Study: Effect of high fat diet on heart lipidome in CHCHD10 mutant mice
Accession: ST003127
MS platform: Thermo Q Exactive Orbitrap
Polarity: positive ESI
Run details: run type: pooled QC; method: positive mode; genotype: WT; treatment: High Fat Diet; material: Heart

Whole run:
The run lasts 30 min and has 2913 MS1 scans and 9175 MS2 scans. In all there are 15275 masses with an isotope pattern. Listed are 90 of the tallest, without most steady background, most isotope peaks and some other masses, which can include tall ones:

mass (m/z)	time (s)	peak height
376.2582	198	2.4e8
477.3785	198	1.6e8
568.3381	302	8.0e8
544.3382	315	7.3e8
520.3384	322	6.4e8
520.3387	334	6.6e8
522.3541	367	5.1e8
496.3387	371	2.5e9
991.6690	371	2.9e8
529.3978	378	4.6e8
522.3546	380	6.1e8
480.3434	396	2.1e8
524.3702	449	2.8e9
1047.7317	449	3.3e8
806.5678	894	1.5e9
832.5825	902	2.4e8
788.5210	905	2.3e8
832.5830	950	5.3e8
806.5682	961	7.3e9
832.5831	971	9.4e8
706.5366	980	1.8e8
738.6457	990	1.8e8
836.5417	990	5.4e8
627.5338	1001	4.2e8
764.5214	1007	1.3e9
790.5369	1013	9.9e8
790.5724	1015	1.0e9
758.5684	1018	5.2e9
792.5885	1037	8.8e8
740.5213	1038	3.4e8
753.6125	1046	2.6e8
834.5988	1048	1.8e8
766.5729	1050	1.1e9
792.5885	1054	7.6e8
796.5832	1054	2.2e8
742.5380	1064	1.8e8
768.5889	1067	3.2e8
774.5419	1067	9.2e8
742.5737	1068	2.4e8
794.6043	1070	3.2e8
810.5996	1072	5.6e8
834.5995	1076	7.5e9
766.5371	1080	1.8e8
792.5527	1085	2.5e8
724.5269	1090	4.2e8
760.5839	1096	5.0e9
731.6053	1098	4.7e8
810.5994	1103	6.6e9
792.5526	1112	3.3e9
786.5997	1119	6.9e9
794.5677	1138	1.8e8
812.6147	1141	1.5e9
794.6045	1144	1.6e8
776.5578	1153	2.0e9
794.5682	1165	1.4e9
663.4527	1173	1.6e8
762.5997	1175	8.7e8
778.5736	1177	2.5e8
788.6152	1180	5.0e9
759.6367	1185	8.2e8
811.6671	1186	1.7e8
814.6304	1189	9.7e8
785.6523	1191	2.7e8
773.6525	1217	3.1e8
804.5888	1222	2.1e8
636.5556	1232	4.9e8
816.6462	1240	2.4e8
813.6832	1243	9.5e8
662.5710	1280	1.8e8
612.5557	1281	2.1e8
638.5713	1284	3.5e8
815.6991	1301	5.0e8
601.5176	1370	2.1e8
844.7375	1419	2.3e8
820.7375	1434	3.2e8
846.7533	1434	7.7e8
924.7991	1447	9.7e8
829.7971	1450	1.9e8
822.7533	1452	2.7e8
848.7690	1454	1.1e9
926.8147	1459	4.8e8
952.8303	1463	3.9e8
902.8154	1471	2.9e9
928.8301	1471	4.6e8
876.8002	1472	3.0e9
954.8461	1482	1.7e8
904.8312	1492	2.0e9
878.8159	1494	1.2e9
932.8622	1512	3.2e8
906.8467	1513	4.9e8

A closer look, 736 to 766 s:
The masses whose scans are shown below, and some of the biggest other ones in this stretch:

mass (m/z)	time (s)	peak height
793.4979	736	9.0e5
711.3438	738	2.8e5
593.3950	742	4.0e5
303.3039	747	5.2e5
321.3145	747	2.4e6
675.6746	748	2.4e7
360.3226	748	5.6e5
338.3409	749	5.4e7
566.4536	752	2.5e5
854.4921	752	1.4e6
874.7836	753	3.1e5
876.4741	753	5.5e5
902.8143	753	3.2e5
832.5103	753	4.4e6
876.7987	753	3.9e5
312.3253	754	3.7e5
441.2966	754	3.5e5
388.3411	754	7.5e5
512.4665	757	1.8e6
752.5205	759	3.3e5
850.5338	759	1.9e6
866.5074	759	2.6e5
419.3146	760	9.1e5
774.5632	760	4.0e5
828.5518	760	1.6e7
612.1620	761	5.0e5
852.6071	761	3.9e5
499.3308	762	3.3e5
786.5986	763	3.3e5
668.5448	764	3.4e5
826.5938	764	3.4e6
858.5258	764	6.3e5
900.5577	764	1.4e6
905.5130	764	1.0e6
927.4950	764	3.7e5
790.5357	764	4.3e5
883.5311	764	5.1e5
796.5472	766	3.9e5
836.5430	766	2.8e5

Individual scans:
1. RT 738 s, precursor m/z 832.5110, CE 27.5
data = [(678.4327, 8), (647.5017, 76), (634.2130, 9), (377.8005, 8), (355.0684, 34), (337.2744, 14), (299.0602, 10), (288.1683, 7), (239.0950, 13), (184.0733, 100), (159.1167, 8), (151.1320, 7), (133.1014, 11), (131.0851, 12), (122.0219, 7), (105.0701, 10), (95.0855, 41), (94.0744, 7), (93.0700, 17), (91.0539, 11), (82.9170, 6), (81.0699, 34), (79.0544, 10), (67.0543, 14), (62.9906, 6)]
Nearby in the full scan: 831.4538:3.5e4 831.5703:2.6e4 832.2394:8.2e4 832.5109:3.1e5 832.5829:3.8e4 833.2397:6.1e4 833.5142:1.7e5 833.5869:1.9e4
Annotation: phosphatidylserine; PS 40:8; C46H74NO10P; [M+H]+. Only the total of carbons and double bonds is known.
Peak assignments:
  67.0543 C5H7+
  79.0544 C6H7+
  81.0699 C6H9+
  91.0539 C7H7+
  93.0700 C7H9+
  95.0855 C7H11+
  105.0701 C8H9+
  131.0851 C10H11+
  133.1014 C10H13+
  159.1167 C12H15+
  337.2744 C21H37O3+
  678.4327 C34H65NO10P+ (C12H10 lost)

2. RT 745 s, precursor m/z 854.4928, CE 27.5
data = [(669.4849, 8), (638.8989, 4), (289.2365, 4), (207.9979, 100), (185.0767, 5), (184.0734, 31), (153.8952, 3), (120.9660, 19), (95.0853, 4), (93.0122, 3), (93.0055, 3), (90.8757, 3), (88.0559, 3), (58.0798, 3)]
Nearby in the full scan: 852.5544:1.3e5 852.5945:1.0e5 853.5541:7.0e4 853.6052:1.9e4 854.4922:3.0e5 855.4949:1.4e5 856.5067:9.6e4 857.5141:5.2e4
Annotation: Appears at about the same time as scan 1, and together they fit one molecule, C46H74NO10P, as [M+H]+ there and [M+Na]+ here. That would make the ion C46H74NNaO10P+.
Peak assignments:
  95.0853 C7H11+
  207.9979 C3H8NNaO6P+

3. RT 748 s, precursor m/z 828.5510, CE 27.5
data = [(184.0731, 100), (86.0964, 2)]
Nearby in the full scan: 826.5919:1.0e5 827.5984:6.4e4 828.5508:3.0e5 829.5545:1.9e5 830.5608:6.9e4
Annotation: PC 40:9, C48H78NO8P, [M+H]+; phosphatidylcholine by its class-specific fragments.

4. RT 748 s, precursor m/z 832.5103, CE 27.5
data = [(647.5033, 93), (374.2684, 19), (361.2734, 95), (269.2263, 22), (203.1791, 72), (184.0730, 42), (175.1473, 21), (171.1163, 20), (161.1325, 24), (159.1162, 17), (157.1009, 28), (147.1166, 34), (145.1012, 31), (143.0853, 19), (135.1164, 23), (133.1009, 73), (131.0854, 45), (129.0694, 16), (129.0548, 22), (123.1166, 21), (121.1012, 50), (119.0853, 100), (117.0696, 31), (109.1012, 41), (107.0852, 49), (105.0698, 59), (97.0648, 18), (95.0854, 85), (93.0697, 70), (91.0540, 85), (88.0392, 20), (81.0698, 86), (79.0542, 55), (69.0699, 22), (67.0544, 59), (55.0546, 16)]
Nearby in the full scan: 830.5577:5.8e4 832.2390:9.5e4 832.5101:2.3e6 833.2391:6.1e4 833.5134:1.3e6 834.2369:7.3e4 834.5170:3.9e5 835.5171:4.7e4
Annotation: [M+H]+ of PS 40:8, C46H74NO10P (rule-based lipid annotation).
Peak assignments:
  55.0546 C4H7+
  67.0544 C5H7+
  69.0699 C5H9+
  79.0542 C6H7+
  81.0698 C6H9+
  88.0392 C3H6NO2+
  91.0540 C7H7+
  93.0697 C7H9+
  95.0854 C7H11+
  97.0648 C6H9O+
  105.0698 C8H9+
  107.0852 C8H11+
  109.1012 C8H13+
  117.0696 C9H9+
  119.0853 C9H11+
  121.1012 C9H13+
  123.1166 C9H15+
  129.0548 C6H9O3+
  129.0694 C10H9+
  131.0854 C10H11+
  133.1009 C10H13+
  135.1164 C10H15+
  143.0853 C11H11+
  145.1012 C11H13+
  147.1166 C11H15+
  157.1009 C12H13+
  159.1162 C12H15+
  161.1325 C12H17+
  171.1163 C13H15+
  175.1473 C13H19+
  203.1791 C15H23+
  269.2263 C20H29+
  361.2734 C23H37O3+
  374.2684 C23H36NO3+

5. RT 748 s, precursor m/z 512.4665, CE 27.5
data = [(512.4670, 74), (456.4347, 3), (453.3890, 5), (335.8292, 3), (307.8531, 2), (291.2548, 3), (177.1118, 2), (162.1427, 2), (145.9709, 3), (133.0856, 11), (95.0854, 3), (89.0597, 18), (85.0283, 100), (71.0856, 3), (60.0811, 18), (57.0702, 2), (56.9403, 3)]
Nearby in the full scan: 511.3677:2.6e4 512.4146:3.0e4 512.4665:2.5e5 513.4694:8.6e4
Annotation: Ion formula C31H62NO4+; adduct and structure open. (p = 0.99).
Peak assignments:
  60.0811 C3H10N+
  85.0283 C4H5O2+
  512.4670 C31H62NO4+ (precursor)

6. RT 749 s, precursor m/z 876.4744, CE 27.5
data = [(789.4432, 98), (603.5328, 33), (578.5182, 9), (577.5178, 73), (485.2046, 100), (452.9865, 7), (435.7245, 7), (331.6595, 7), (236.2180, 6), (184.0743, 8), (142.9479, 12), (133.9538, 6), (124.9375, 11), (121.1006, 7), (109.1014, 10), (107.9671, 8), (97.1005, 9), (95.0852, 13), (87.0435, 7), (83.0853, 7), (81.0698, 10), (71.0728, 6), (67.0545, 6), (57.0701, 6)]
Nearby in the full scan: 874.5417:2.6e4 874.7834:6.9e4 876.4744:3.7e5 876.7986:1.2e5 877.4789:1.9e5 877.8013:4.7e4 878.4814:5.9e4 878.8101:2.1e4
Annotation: Comes out with scan 1, and together they fit one molecule, C46H74NO10P, as [M+H]+ there and [M+2Na-H]+ here. Going by this scan only: Small ions: 121.1006 C9H13+, 109.1014 C8H13+, 97.1005 C7H13+, 95.0852 C7H11+, 87.0435 C4H7O2+, 83.0853 C6H11+, 81.0698 C6H9+, 67.0545 C5H7+, 57.0701 C4H9+.

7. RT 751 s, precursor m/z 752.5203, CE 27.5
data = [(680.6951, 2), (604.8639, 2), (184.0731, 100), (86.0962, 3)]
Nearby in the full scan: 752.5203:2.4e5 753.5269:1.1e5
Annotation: PC 34:5, C42H74NO8P, [M+H]+; phosphatidylcholine by its class-specific fragments. Sum composition; the individual chains are not resolved.

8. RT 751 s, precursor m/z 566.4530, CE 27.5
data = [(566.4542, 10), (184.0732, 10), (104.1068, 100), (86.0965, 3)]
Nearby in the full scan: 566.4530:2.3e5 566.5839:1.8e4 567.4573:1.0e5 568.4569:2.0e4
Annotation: Ion formula C30H65NO6P+; adduct and structure open. (p = 0.99).
Peak assignments:
  104.1068 C5H14NO+
  566.4542 C30H65NO6P+ (precursor)

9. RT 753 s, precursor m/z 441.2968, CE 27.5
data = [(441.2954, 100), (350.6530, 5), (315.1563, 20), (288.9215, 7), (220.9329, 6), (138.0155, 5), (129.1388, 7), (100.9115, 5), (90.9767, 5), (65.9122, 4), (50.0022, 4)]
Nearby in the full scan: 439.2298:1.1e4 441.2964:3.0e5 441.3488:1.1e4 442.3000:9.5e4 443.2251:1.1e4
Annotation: Best ion formula, uncertain: C26H42NaO4+.

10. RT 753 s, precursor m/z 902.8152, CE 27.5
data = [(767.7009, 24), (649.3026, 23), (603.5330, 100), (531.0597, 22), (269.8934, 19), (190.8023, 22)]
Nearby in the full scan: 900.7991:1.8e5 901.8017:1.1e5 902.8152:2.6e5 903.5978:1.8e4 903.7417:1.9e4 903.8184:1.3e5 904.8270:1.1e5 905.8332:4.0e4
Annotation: Ion formula C57H108NO6+; adduct and structure open. (p = 0.99). Likely class: Glycerolipids.
Peak assignments:
  603.5330 C39H71O4+

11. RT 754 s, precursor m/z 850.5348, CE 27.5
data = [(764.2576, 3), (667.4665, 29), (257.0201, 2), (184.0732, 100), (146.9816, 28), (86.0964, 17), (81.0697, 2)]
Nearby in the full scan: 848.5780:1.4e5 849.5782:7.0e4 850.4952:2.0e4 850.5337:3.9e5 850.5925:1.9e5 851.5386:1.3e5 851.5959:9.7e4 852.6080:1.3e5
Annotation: Elutes with scan 3, and the two masses fit one molecule, C48H78NO8P, as [M+H]+ there and [M+Na]+ here. That would make the ion C48H78NNaO8P+.
Peak assignments:
  86.0964 C5H12N+
  146.9816 C2H5NaO4P+

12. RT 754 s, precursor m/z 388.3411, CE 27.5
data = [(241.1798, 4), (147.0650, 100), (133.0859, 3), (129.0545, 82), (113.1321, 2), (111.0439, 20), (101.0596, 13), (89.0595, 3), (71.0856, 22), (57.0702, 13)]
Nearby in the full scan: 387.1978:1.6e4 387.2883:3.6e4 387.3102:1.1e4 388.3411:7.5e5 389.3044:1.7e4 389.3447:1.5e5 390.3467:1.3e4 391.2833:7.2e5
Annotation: Ion formula C22H46NO4+; adduct and structure open. (p = 1.00).
Peak assignments:
  57.0702 C4H9+
  71.0856 C5H11+
  101.0596 C5H9O2+
  111.0439 C6H7O2+
  129.0545 C6H9O3+
  147.0650 C6H11O4+

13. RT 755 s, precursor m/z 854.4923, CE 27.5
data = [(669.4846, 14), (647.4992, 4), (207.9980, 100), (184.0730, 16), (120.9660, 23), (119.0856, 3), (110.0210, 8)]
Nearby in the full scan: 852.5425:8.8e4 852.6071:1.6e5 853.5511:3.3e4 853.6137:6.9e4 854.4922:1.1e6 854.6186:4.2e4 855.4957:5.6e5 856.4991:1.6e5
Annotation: This mass peaks at the same time as that of scan 1, and together they fit one molecule, C46H74NO10P, as [M+H]+ there and [M+Na]+ here. That would make the ion C46H74NNaO10P+.
Peak assignments:
  110.0210 C3H5NNaO2+
  207.9980 C3H8NNaO6P+

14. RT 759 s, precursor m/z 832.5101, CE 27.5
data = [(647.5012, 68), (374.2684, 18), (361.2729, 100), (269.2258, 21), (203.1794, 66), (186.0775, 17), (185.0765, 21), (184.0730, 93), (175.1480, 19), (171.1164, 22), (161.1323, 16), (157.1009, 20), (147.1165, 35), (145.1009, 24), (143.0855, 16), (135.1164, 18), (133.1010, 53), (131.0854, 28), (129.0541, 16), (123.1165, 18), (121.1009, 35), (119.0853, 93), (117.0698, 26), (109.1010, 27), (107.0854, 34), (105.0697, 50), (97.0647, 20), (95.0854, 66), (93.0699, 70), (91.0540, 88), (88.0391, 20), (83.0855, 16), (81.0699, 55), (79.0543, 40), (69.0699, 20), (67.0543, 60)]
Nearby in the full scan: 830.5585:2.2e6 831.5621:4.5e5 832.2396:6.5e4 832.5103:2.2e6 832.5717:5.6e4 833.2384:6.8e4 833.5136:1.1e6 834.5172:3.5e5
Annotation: [M+H]+ of PS 40:8, C46H74NO10P (rule-based lipid annotation).
Peak assignments:
  67.0543 C5H7+
  69.0699 C5H9+
  79.0543 C6H7+
  81.0699 C6H9+
  83.0855 C6H11+
  88.0391 C3H6NO2+
  91.0540 C7H7+
  93.0699 C7H9+
  95.0854 C7H11+
  97.0647 C6H9O+
  105.0697 C8H9+
  107.0854 C8H11+
  109.1010 C8H13+
  117.0698 C9H9+
  119.0853 C9H11+
  121.1009 C9H13+
  123.1165 C9H15+
  129.0541 C6H9O3+
  131.0854 C10H11+
  133.1010 C10H13+
  135.1164 C10H15+
  143.0855 C11H11+
  145.1009 C11H13+
  147.1165 C11H15+
  157.1009 C12H13+
  161.1323 C12H17+
  171.1164 C13H15+
  175.1480 C13H19+
  203.1794 C15H23+
  269.2258 C20H29+
  361.2729 C23H37O3+
  374.2684 C23H36NO3+

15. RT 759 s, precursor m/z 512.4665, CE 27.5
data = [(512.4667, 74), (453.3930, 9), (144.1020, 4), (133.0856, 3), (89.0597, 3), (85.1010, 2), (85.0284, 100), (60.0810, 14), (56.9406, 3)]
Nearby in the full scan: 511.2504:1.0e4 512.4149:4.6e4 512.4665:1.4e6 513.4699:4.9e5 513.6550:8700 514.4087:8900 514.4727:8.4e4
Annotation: Level 3: CAR 24:0 | C31H61NO4 | [M+H]+.
Peak assignments:
  60.0810 C3H10N+
  85.0284 C4H5O2+
  453.3930 C28H53O4+ (C3H9N lost)
  512.4667 C31H62NO4+ (precursor)

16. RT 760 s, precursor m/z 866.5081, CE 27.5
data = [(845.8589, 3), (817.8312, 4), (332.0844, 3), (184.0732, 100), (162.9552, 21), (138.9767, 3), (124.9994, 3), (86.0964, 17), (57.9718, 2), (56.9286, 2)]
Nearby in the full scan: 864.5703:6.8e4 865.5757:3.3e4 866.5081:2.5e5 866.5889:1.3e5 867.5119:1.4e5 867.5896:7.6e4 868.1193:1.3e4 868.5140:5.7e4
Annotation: Comes out with scan 3, and together they fit one molecule, C48H78NO8P, as [M+H]+ there and [M+K]+ here. Probably PC 40:9, C48H78NO8P, as [M+K]+. This ion alone may not settle the call. (p = 0.80).
Peak assignments:
  86.0964 C5H12N+
  162.9552 C2H5KO4P+

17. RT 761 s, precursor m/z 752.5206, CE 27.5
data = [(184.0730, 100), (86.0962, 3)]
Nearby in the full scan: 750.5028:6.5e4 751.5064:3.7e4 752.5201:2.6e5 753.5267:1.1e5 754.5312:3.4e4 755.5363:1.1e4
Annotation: Ion formula C42H75NO8P+; adduct and structure open. (p = 0.91) Likely class: Glycerophospholipids.

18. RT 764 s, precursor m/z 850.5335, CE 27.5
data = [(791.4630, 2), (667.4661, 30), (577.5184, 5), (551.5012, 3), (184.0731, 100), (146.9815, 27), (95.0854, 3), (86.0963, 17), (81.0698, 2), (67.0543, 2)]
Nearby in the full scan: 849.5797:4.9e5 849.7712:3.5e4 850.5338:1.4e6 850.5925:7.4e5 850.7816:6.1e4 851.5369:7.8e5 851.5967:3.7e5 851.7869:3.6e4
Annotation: This mass peaks at the same time as that of scan 3, and the two masses fit one molecule, C48H78NO8P, as [M+H]+ there and [M+Na]+ here. So this ion is probably C48H78NNaO8P+.
Peak assignments:
  86.0963 C5H12N+
  146.9815 C2H5NaO4P+

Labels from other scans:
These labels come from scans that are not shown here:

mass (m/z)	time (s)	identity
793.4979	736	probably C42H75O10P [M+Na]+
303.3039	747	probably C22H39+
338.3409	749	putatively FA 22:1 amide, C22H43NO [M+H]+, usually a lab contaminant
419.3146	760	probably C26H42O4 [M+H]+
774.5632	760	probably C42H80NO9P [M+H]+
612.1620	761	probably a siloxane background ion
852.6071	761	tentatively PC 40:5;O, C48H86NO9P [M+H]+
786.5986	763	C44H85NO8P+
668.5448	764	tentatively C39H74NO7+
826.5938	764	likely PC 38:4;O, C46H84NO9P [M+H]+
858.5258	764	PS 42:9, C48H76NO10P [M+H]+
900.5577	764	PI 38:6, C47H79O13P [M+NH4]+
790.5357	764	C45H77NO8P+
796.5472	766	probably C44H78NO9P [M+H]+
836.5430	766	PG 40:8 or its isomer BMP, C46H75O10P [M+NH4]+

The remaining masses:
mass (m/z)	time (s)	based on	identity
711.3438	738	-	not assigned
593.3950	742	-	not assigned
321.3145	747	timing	probably [M+H-NH3]+ of the molecule that gives 338.3409 (putatively FA 22:1 amide), usually a lab contaminant
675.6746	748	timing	probably [2M+H]+ of the molecule that gives 338.3409 (putatively FA 22:1 amide), usually a lab contaminant
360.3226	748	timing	probably [M+Na]+ of the molecule that gives 338.3409 (putatively FA 22:1 amide), usually a lab contaminant
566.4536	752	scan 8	C30H65NO6P+
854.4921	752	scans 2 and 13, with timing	probably [M+Na]+ of the molecule that gives 832.5103 (PS 40:8)
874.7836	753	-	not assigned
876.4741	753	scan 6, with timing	probably [M+2Na-H]+ of the molecule that gives 832.5103 (PS 40:8)
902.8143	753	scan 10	C57H108NO6+
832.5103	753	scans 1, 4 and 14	PS 40:8, C46H74NO10P [M+H]+
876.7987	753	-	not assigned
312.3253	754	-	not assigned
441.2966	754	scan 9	tentatively C26H42NaO4+
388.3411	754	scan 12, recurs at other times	C22H46NO4+ (perhaps background, or a peak's tail)
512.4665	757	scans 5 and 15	CAR 24:0, C31H61NO4 [M+H]+
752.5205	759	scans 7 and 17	PC 34:5, C42H74NO8P [M+H]+
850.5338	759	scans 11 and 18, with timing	probably [M+Na]+ of the molecule that gives 828.5518 (PC 40:9)
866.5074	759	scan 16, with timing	probably [M+K]+ of the molecule that gives 828.5518 (PC 40:9)
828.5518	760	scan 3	PC 40:9, C48H78NO8P [M+H]+
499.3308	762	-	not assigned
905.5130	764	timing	probably [M+Na]+ of the molecule that gives 900.5577 (PI 38:6)
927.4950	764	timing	probably [M+2Na-H]+ of the molecule that gives 900.5577 (PI 38:6)
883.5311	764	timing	probably [M+H]+ of the molecule that gives 900.5577 (PI 38:6)

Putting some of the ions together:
- At 749 s, 4 masses probably come from one molecule, putatively FA 22:1 amide (C22H43NO), usually a lab contaminant: 338.3409 [M+H]+, 360.3226 [M+Na]+, 675.6746 [2M+H]+ and 321.3145 [M+H-NH3]+.
- At 753 s, 3 masses probably come from one molecule, PS 40:8 (C46H74NO10P): 832.5103 [M+H]+, 854.4921 [M+Na]+ and 876.4741 [M+2Na-H]+.
- At 760 s, 3 masses probably come from one molecule, PC 40:9 (C48H78NO8P): 828.5518 [M+H]+, 850.5338 [M+Na]+ and 866.5074 [M+K]+.
- At 764 s, 4 masses probably come from one molecule, PI 38:6 (C47H79O13P): 900.5577 [M+NH4]+, 883.5311 [M+H]+, 905.5130 [M+Na]+ and 927.4950 [M+2Na-H]+.